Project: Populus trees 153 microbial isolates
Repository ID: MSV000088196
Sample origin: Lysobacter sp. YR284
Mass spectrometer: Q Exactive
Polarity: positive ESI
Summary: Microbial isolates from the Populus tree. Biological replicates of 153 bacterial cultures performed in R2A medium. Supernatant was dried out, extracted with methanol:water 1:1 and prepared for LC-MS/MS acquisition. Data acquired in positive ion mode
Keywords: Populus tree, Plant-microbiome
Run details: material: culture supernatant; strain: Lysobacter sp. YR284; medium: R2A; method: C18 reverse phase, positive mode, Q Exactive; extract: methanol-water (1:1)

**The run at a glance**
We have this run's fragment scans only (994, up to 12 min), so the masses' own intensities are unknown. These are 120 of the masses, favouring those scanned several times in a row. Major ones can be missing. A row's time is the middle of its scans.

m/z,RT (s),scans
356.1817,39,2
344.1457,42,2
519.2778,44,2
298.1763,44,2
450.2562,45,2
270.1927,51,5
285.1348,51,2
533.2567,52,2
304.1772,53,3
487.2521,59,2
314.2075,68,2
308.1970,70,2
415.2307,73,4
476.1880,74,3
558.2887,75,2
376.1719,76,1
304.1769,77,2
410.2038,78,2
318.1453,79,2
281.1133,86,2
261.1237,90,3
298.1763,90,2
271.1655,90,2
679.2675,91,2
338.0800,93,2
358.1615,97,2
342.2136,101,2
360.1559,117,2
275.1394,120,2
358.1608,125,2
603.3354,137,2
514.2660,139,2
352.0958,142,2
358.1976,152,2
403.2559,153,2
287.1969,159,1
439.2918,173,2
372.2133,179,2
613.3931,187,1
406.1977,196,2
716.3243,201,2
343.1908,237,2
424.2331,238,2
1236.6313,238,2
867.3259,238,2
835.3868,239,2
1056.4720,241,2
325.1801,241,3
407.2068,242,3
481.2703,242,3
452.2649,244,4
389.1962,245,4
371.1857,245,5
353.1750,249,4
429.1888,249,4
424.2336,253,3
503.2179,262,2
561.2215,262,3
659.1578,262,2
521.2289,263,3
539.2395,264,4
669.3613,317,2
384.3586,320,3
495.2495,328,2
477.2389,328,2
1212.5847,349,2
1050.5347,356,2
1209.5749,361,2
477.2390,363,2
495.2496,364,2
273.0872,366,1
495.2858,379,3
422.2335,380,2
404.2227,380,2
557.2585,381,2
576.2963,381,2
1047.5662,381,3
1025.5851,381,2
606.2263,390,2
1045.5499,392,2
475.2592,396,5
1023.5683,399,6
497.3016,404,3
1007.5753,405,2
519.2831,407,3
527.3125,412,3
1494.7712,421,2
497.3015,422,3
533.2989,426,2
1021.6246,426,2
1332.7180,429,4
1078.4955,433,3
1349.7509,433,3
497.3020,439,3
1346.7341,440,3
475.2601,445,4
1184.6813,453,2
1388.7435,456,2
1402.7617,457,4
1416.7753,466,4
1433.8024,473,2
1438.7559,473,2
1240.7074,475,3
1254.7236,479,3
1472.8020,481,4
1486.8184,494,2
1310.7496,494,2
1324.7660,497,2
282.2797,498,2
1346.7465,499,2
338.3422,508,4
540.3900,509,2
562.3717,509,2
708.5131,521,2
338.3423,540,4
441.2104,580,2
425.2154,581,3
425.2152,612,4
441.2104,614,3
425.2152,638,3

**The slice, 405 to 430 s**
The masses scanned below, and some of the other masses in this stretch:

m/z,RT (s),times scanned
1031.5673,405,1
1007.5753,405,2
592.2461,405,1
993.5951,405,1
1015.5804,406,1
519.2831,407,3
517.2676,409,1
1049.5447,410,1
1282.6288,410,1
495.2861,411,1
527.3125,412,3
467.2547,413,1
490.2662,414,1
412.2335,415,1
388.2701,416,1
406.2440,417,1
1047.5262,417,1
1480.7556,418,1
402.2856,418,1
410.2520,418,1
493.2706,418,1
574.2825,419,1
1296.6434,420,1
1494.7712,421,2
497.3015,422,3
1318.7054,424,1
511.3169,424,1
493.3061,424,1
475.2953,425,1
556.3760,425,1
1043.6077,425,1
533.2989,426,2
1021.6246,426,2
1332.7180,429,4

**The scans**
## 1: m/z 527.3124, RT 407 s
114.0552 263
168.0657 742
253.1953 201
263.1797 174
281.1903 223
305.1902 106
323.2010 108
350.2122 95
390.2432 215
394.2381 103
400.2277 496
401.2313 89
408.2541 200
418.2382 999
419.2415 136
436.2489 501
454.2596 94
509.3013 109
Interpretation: Best ion formula, uncertain: C30H43N2O6+. Estimated probability 0.75.
Fragment ions:
114.0552 = C5H8NO2+
168.0657 = C8H10NO3+
253.1953 = C19H25+
263.1797 = C20H23+
281.1903 = C20H25O+
305.1902 = C22H25O+
323.2010 = C22H27O2+
350.2122 = C23H28NO2+
390.2432 = C26H32NO2+
394.2381 = C25H32NO3+
400.2277 = C27H30NO2+
408.2541 = C26H34NO3+
418.2382 = C27H32NO3+
436.2489 = C27H34NO4+
454.2596 = C27H36NO5+
509.3013 = C30H41N2O5+

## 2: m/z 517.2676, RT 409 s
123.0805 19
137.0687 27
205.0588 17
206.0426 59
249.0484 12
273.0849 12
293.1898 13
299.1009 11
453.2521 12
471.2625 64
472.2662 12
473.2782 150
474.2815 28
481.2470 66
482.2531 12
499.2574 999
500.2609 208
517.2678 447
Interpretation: Best ion formula, uncertain: C29H38N2NaO5+. Estimated probability 0.51.
Fragment ions:
206.0426 = C8H9NNaO4+
471.2625 = C28H36N2NaO3+
473.2782 = C28H38N2NaO3+
499.2574 = C29H36N2NaO4+
517.2678 = C29H38N2NaO5+ (precursor)

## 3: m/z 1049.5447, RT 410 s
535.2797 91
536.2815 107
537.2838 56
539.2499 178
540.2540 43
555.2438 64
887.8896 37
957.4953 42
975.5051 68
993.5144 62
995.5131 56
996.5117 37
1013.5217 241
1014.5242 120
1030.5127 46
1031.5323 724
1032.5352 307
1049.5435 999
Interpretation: Precursor loses H2O to 1031.5323, 2 H2O to 1013.5217.

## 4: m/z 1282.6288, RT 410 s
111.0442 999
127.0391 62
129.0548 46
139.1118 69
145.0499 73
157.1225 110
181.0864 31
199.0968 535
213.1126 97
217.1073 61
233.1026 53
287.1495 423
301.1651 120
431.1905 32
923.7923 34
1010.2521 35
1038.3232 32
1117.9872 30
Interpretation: Fragments with one fitting formula: 157.1225 C9H17O2+, 145.0499 C6H9O4+, 139.1118 C9H15O+, 127.0391 C6H7O3+, 111.0442 C6H7O2+.

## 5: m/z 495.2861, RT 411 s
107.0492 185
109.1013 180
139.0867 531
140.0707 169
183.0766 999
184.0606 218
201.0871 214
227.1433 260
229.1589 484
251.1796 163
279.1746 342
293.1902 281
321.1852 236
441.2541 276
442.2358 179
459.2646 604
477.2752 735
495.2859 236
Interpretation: Likely formula C29H38N2O5 ([M+H]+, ion C29H39N2O5+). Estimated probability 0.96.
Fragment ions:
107.0492 = C7H7O+
109.1013 = C8H13+
139.0867 = C7H11N2O+
140.0707 = C7H10NO2+
183.0766 = C8H11N2O3+
184.0606 = C8H10NO4+
201.0871 = C8H13N2O4+
227.1433 = C16H19O+
229.1589 = C16H21O+
251.1796 = C19H23+
279.1746 = C20H23O+
293.1902 = C21H25O+
321.1852 = C22H25O2+
441.2541 = C29H33N2O2+
459.2646 = C29H35N2O3+
477.2752 = C29H37N2O4+
495.2859 = C29H39N2O5+ (precursor)

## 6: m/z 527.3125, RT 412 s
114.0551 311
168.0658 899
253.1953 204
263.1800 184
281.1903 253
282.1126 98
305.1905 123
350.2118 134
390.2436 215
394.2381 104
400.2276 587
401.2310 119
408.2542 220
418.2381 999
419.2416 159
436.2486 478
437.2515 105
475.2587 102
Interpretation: Best ion formula, uncertain: C30H43N2O6+. Estimated probability 0.75.
Fragment ions:
114.0551 = C5H8NO2+
168.0658 = C8H10NO3+
253.1953 = C19H25+
263.1800 = C20H23+
281.1903 = C20H25O+
282.1126 = C17H16NO3+
305.1905 = C22H25O+
350.2118 = C23H28NO2+
390.2436 = C26H32NO2+
394.2381 = C25H32NO3+
400.2276 = C27H30NO2+
408.2542 = C26H34NO3+
418.2381 = C27H32NO3+
436.2486 = C27H34NO4+
475.2587 = C29H35N2O4+

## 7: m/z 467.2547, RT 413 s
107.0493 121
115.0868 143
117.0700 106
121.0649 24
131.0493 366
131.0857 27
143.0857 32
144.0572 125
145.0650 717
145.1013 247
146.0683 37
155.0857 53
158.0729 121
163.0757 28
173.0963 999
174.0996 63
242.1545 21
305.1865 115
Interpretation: Best ion formula, uncertain: C27H35N2O5+. Estimated probability 0.59.
Fragment ions:
107.0493 = C7H7O+
115.0868 = C5H11N2O+
117.0700 = C9H9+
131.0493 = C9H7O+
144.0572 = C10H8O+•
145.0650 = C10H9O+
145.1013 = C11H13+
155.0857 = C12H11+
158.0729 = C11H10O+•
173.0963 = C12H13O+
305.1865 = C17H25N2O3+

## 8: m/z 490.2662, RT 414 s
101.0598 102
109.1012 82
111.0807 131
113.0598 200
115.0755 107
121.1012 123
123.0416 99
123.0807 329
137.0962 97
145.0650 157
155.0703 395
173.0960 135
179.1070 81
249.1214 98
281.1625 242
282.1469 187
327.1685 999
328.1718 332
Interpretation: Best ion formula, uncertain: C23H40NO10+. A better scan would help confirm this. Estimated probability 0.83.
Fragment ions:
101.0598 = C5H9O2+
109.1012 = C8H13+
111.0807 = C7H11O+
113.0598 = C6H9O2+
115.0755 = C6H11O2+
121.1012 = C9H13+
123.0807 = C8H11O+
137.0962 = C9H13O+
145.0650 = C10H9O+
155.0703 = C8H11O3+
173.0960 = C12H13O+
179.1070 = C11H15O2+
281.1625 = C15H23NO4+•
282.1469 = C15H22O5+•
327.1685 = C16H25NO6+•

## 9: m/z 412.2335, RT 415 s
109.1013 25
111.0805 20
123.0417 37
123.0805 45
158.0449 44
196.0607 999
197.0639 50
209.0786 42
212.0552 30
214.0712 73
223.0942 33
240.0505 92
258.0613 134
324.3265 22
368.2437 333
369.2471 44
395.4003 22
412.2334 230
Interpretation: Best ion formula, uncertain: C21H34NO7+. Estimated probability 0.57.
Fragment ions:
123.0805 = C8H11O+
158.0449 = C6H8NO4+
196.0607 = C9H10NO4+
214.0712 = C9H12NO5+
240.0505 = C10H10NO6+
258.0613 = C10H12NO7+
368.2437 = C20H34NO5+
412.2334 = C21H34NO7+ (precursor)

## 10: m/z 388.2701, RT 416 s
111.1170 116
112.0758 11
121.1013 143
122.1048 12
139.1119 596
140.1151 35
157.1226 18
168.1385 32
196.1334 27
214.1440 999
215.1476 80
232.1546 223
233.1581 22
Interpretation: Likely formula C20H37NO6 ([M+H]+, ion C20H38NO6+). Estimated probability 0.97.
Fragment ions:
111.1170 = C8H15+
121.1013 = C9H13+
139.1119 = C9H15O+
214.1440 = C11H20NO3+
232.1546 = C11H22NO4+

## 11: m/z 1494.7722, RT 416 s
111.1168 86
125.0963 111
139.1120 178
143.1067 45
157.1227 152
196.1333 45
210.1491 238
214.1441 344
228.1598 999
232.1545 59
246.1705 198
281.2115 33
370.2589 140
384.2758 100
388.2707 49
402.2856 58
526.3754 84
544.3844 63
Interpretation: Fragments with one fitting formula: 157.1227 C9H17O2+, 139.1120 C9H15O+, 125.0963 C8H13O+, 111.1168 C8H15+.

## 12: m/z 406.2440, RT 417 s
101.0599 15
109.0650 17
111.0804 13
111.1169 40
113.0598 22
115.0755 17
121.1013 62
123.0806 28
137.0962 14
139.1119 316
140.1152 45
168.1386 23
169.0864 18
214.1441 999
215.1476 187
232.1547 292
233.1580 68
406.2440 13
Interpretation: Best ion formula, uncertain: C19H36NO8+. A better scan would help confirm this. Estimated probability 0.87.
Fragment ions:
111.1169 = C8H15+
121.1013 = C9H13+
139.1119 = C9H15O+
214.1441 = C11H20NO3+
232.1547 = C11H22NO4+
406.2440 = C19H36NO8+ (precursor)

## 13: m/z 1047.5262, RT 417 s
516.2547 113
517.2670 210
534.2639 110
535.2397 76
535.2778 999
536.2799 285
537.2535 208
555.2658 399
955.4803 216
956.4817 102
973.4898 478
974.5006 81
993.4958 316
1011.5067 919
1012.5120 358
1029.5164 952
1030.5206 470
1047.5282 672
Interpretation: Precursor loses H2O to 1029.5164, 2 H2O to 1011.5067, 3 H2O to 993.4958.

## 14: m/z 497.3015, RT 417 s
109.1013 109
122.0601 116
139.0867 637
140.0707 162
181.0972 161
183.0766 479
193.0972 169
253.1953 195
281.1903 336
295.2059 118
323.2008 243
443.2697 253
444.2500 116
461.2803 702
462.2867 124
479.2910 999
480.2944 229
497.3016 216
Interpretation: Likely formula C29H40N2O5 ([M+H]+, ion C29H41N2O5+). Estimated probability 0.96.
Fragment ions:
109.1013 = C8H13+
122.0601 = C7H8NO+
139.0867 = C7H11N2O+
140.0707 = C7H10NO2+
181.0972 = C9H13N2O2+
183.0766 = C8H11N2O3+
193.0972 = C10H13N2O2+
253.1953 = C19H25+
281.1903 = C20H25O+
295.2059 = C21H27O+
323.2008 = C22H27O2+
443.2697 = C29H35N2O2+
461.2803 = C29H37N2O3+
462.2867 = C29H38N2O3+•
479.2910 = C29H39N2O4+
497.3016 = C29H41N2O5+ (precursor)

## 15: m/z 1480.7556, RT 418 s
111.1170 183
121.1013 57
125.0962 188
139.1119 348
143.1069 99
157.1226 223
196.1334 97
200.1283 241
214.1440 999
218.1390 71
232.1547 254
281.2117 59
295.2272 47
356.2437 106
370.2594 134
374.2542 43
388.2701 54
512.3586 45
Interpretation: Fragments with one fitting formula: 157.1226 C9H17O2+, 143.1069 C8H15O2+, 139.1119 C9H15O+, 125.0962 C8H13O+, 121.1013 C9H13+, 111.1170 C8H15+.

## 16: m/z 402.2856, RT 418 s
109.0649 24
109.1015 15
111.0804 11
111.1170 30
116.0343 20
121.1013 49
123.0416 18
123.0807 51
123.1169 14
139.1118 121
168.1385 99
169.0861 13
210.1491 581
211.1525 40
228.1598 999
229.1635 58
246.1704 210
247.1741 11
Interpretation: Likely formula C21H39NO6 ([M+H]+, ion C21H40NO6+). Estimated probability 0.86.
Fragment ions:
121.1013 = C9H13+
123.0807 = C8H11O+
139.1118 = C9H15O+
168.1385 = C10H18NO+
210.1491 = C12H20NO2+
228.1598 = C12H22NO3+
246.1704 = C12H24NO4+

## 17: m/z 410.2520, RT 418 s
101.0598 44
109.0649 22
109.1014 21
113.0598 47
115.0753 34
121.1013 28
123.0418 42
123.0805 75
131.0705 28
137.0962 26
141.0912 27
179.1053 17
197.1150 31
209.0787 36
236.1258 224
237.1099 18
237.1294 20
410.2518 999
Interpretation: Comes out with scan 10, and together they fit one molecule, C20H37NO6, as [M+H]+ there and [M+Na]+ here. So this ion is probably C20H37NNaO6+.
Fragment ions:
101.0598 = C5H9O2+
109.0649 = C7H9O+
109.1014 = C8H13+
113.0598 = C6H9O2+
115.0753 = C6H11O2+
121.1013 = C9H13+
123.0418 = C5H8NaO2+
123.0805 = C8H11O+
131.0705 = C6H11O3+
137.0962 = C9H13O+
141.0912 = C8H13O2+
179.1053 = C9H16NaO2+
197.1150 = C9H18NaO3+
209.0787 = C9H14NaO4+
236.1258 = C11H19NNaO3+
237.1099 = C11H18NaO4+
410.2518 = C20H37NNaO6+ (precursor)

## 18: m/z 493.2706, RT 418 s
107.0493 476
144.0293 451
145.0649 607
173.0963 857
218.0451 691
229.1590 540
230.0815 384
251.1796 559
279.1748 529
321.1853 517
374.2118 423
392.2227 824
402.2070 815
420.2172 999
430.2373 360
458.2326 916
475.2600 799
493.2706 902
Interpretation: Likely formula C29H36N2O5 ([M+H]+, ion C29H37N2O5+). Estimated probability 0.96.
Fragment ions:
107.0493 = C7H7O+
144.0293 = C5H6NO4+
145.0649 = C10H9O+
173.0963 = C12H13O+
218.0451 = C11H8NO4+
229.1590 = C16H21O+
230.0815 = C13H12NO3+
251.1796 = C19H23+
279.1748 = C20H23O+
321.1853 = C22H25O2+
374.2118 = C25H28NO2+
392.2227 = C25H30NO3+
402.2070 = C26H28NO3+
420.2172 = C26H30NO4+
430.2373 = C28H32NO3+
458.2326 = C29H32NO4+
475.2600 = C29H35N2O4+
493.2706 = C29H37N2O5+ (precursor)

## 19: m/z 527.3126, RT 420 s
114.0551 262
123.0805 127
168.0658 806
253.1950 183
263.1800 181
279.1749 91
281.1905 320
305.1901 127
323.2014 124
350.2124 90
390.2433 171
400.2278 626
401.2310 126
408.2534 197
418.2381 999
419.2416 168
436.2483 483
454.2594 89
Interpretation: Best ion formula, uncertain: C30H43N2O6+. Estimated probability 0.75.
Fragment ions:
114.0551 = C5H8NO2+
123.0805 = C8H11O+
168.0658 = C8H10NO3+
253.1950 = C19H25+
263.1800 = C20H23+
279.1749 = C20H23O+
281.1905 = C20H25O+
305.1901 = C22H25O+
323.2014 = C22H27O2+
350.2124 = C23H28NO2+
390.2433 = C26H32NO2+
400.2278 = C27H30NO2+
408.2534 = C26H34NO3+
418.2381 = C27H32NO3+
436.2483 = C27H34NO4+
454.2594 = C27H36NO5+

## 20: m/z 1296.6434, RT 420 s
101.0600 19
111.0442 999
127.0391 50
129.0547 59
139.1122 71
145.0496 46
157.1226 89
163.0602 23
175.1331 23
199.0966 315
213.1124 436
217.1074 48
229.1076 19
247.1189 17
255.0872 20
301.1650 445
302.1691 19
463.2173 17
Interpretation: Fragments with one fitting formula: 157.1226 C9H17O2+, 139.1122 C9H15O+, 129.0547 C6H9O3+, 111.0442 C6H7O2+.

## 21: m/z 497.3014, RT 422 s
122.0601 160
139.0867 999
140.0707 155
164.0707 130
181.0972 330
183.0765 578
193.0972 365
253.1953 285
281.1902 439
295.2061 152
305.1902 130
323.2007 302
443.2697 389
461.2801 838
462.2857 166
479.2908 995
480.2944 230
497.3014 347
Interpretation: Level 3: related to the [M+H]+ ion of a known compound, CCC1C(C)CC2C3CC4=CCC(=O)c5c(O)[nH]c(c5O)CCCNC(=O)C=CCC4C3C3OC3C12, with +H2 (+2.0157 Da). 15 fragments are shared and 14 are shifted. Ion C29H41N2O5+, neutral C29H40N2O5. The scaffold is a hypothesis.
Fragment ions:
122.0601 = C7H8NO+
139.0867 = C7H11N2O+
140.0707 = C7H10NO2+
164.0707 = C9H10NO2+
181.0972 = C9H13N2O2+
183.0765 = C8H11N2O3+
193.0972 = C10H13N2O2+
253.1953 = C19H25+
281.1902 = C20H25O+
295.2061 = C21H27O+
305.1902 = C22H25O+
323.2007 = C22H27O2+
443.2697 = C29H35N2O2+
461.2801 = C29H37N2O3+
479.2908 = C29H39N2O4+
497.3014 = C29H41N2O5+ (precursor)

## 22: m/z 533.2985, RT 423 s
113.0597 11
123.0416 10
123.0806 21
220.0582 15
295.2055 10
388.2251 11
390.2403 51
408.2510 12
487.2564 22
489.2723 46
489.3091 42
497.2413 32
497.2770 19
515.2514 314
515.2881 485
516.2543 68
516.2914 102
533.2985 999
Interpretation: Likely formula C30H42N2O5 ([M+Na]+, ion C30H42N2NaO5+). Another ion of the same compound would help confirm this. Estimated probability 0.92.
Fragment ions:
123.0806 = C8H11O+
390.2403 = C24H33NNaO2+
487.2564 = C28H36N2NaO4+
489.2723 = C28H38N2NaO4+
489.3091 = C29H42N2NaO3+
515.2881 = C30H40N2NaO4+
533.2985 = C30H42N2NaO5+ (precursor)

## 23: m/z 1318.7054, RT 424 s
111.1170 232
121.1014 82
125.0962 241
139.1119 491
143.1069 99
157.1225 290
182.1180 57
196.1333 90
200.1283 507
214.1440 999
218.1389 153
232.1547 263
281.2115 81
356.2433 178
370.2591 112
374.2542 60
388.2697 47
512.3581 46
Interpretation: Fragments with one fitting formula: 157.1225 C9H17O2+, 143.1069 C8H15O2+, 139.1119 C9H15O+, 125.0962 C8H13O+, 121.1014 C9H13+, 111.1170 C8H15+.

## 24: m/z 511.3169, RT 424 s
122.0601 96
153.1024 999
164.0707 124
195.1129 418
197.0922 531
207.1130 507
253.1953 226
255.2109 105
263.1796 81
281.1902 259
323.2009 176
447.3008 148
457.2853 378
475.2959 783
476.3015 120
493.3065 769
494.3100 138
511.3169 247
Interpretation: Comes out with scan 22, and the two masses fit one molecule, C30H42N2O5, as [M+Na]+ there and [M+H]+ here. That would make the ion C30H43N2O5+.
Fragment ions:
122.0601 = C7H8NO+
153.1024 = C8H13N2O+
164.0707 = C9H10NO2+
195.1129 = C10H15N2O2+
197.0922 = C9H13N2O3+
207.1130 = C11H15N2O2+
253.1953 = C19H25+
255.2109 = C19H27+
263.1796 = C20H23+
281.1902 = C20H25O+
323.2009 = C22H27O2+
447.3008 = C29H39N2O2+
457.2853 = C30H37N2O2+
475.2959 = C30H39N2O3+
493.3065 = C30H41N2O4+
511.3169 = C30H43N2O5+ (precursor)

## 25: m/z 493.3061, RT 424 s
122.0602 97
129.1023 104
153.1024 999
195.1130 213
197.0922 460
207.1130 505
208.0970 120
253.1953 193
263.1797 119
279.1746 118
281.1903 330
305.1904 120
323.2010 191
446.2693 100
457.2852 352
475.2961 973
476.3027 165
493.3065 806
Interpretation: Composition C30H41N2O4+; not identified further. Estimated probability 1.00.
Fragment ions:
122.0602 = C7H8NO+
129.1023 = C6H13N2O+
153.1024 = C8H13N2O+
195.1130 = C10H15N2O2+
197.0922 = C9H13N2O3+
207.1130 = C11H15N2O2+
208.0970 = C11H14NO3+
253.1953 = C19H25+
263.1797 = C20H23+
279.1746 = C20H23O+
281.1903 = C20H25O+
305.1904 = C22H25O+
323.2010 = C22H27O2+
446.2693 = C29H36NO3+
457.2852 = C30H37N2O2+
475.2961 = C30H39N2O3+
476.3027 = C30H40N2O3+•
493.3065 = C30H41N2O4+ (precursor)

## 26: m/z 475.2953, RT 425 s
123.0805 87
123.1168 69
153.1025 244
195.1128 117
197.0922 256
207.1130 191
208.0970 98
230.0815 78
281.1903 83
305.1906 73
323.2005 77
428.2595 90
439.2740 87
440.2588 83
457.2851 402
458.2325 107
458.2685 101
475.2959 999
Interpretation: Best ion formula, uncertain: C30H39N2O3+. Estimated probability 0.81.
Fragment ions:
123.0805 = C8H11O+
123.1168 = C9H15+
153.1025 = C8H13N2O+
195.1128 = C10H15N2O2+
197.0922 = C9H13N2O3+
207.1130 = C11H15N2O2+
208.0970 = C11H14NO3+
230.0815 = C13H12NO3+
281.1903 = C20H25O+
305.1906 = C22H25O+
323.2005 = C22H27O2+
428.2595 = C29H34NO2+
439.2740 = C30H35N2O+
440.2588 = C30H34NO2+
457.2851 = C30H37N2O2+
458.2685 = C30H36NO3+
475.2959 = C30H39N2O3+ (precursor)

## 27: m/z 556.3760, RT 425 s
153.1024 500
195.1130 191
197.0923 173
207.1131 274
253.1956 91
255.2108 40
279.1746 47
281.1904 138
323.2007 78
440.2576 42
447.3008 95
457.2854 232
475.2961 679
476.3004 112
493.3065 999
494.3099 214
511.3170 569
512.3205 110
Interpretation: Best ion formula, uncertain: C32H50N3O5+. Estimated probability 0.53.
Fragment ions:
153.1024 = C8H13N2O+
195.1130 = C10H15N2O2+
197.0923 = C9H13N2O3+
207.1131 = C11H15N2O2+
253.1956 = C19H25+
255.2108 = C19H27+
279.1746 = C20H23O+
281.1904 = C20H25O+
323.2007 = C22H27O2+
447.3008 = C29H39N2O2+
457.2854 = C30H37N2O2+
475.2961 = C30H39N2O3+
493.3065 = C30H41N2O4+
511.3170 = C30H43N2O5+

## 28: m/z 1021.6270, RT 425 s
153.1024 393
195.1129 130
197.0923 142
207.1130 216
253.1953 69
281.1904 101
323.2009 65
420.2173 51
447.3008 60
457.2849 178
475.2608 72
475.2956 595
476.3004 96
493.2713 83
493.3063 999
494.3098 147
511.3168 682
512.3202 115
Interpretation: Comes out with scan 22, and the two masses fit one molecule, C30H42N2O5, as [M+Na]+ there and [2M+H]+ here. So this ion is probably C60H85N4O10+.
Fragment ions:
153.1024 = C8H13N2O+
195.1129 = C10H15N2O2+
197.0923 = C9H13N2O3+
207.1130 = C11H15N2O2+
253.1953 = C19H25+
281.1904 = C20H25O+
323.2009 = C22H27O2+
420.2173 = C26H30NO4+
447.3008 = C29H39N2O2+
457.2849 = C30H37N2O2+
475.2608 = C29H35N2O4+
475.2956 = C30H39N2O3+
493.2713 = C29H37N2O5+
493.3063 = C30H41N2O4+
511.3168 = C30H43N2O5+

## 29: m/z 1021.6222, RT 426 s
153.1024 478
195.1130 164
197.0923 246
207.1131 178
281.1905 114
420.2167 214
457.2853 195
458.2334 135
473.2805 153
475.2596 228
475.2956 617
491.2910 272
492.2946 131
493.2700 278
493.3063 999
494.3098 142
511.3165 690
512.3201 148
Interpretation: Appears at about the same time as scan 22, and together they fit one molecule, C30H42N2O5, as [M+Na]+ there and [2M+H]+ here. So this ion is probably C60H85N4O10+.
Fragment ions:
153.1024 = C8H13N2O+
195.1130 = C10H15N2O2+
197.0923 = C9H13N2O3+
207.1131 = C11H15N2O2+
281.1905 = C20H25O+
420.2167 = C26H30NO4+
457.2853 = C30H37N2O2+
458.2334 = C29H32NO4+
475.2596 = C29H35N2O4+
475.2956 = C30H39N2O3+
491.2910 = C30H39N2O4+
493.2700 = C29H37N2O5+
493.3063 = C30H41N2O4+
511.3165 = C30H43N2O5+

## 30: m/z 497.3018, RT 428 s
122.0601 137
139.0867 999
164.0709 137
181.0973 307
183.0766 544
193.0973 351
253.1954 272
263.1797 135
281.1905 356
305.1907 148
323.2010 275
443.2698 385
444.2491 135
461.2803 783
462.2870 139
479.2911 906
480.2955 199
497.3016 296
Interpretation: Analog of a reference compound (CCC1C(C)CC2C3CC4=CCC(=O)c5c(O)[nH]c(c5O)CCCNC(=O)C=CCC4C3C3OC3C12); mass difference +2.0157, +H2. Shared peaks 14, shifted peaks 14. Ion C29H41N2O5+, neutral C29H40N2O5. The link is tentative.
Fragment ions:
122.0601 = C7H8NO+
139.0867 = C7H11N2O+
164.0709 = C9H10NO2+
181.0973 = C9H13N2O2+
183.0766 = C8H11N2O3+
193.0973 = C10H13N2O2+
253.1954 = C19H25+
263.1797 = C20H23+
281.1905 = C20H25O+
305.1907 = C22H25O+
323.2010 = C22H27O2+
443.2698 = C29H35N2O2+
461.2803 = C29H37N2O3+
479.2911 = C29H39N2O4+
497.3016 = C29H41N2O5+ (precursor)

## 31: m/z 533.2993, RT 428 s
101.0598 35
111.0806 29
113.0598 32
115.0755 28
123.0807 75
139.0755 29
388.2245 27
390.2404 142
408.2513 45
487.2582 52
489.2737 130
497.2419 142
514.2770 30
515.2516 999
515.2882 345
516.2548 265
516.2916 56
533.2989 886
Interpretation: Composition C30H42N2NaO5+; not identified further. Another ion of the same compound would help confirm this.

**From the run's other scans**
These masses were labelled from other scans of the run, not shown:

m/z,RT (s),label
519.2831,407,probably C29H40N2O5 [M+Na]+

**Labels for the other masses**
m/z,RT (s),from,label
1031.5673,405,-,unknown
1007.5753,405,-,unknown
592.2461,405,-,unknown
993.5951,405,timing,probably [2M+H]+ of the molecule that gives 519.2831 (C29H40N2O5)
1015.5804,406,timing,probably [2M+Na]+ of the molecule that gives 519.2831 (C29H40N2O5)
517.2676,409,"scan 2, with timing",probably [M+Na]+ of the molecule that gives 495.2861 (C29H38N2O5)
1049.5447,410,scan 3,unknown
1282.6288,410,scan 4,unknown
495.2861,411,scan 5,probably C29H38N2O5 [M+H]+
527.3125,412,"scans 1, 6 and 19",tentatively C30H43N2O6+
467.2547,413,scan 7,tentatively C27H35N2O5+
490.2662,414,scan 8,tentatively C23H40NO10+
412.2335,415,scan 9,tentatively C21H34NO7+
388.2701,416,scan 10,probably C20H37NO6 [M+H]+
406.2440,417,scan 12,tentatively C19H36NO8+
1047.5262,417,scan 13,unknown
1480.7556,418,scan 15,unknown
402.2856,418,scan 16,probably C21H39NO6 [M+H]+
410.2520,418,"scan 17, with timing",probably [M+Na]+ of the molecule that gives 388.2701 (C20H37NO6)
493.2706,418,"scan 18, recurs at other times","probably C29H36N2O5 [M+H]+ (perhaps background, or a peak's tail)"
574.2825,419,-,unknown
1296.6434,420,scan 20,unknown
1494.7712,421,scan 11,unknown
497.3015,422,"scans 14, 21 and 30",probably C29H40N2O5 [M+H]+
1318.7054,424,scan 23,unknown
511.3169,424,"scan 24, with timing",probably [M+H]+ of the molecule that gives 533.2989 (C30H42N2O5)
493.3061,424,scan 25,C30H41N2O4+
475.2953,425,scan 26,tentatively C30H39N2O3+
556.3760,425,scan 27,tentatively C32H50N3O5+
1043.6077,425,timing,probably [2M+Na]+ of the molecule that gives 533.2989 (C30H42N2O5)
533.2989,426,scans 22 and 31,probably C30H42N2O5 [M+Na]+
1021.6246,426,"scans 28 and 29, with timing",probably [2M+H]+ of the molecule that gives 533.2989 (C30H42N2O5)
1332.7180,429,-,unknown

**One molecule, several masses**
- At 407 s, 3 masses probably come from one molecule, C29H40N2O5: 519.2831 [M+Na]+, 993.5951 [2M+H]+ and 1015.5804 [2M+Na]+.
- At 411 s, 2 masses probably come from one molecule, C29H38N2O5: 495.2861 [M+H]+ and 517.2676 [M+Na]+.
- At 416 s, 2 masses probably come from one molecule, C20H37NO6: 388.2701 [M+H]+ and 410.2520 [M+Na]+.
- At 426 s, 4 masses probably come from one molecule, C30H42N2O5: 533.2989 [M+Na]+, 511.3169 [M+H]+, 1021.6246 [2M+H]+ and 1043.6077 [2M+Na]+.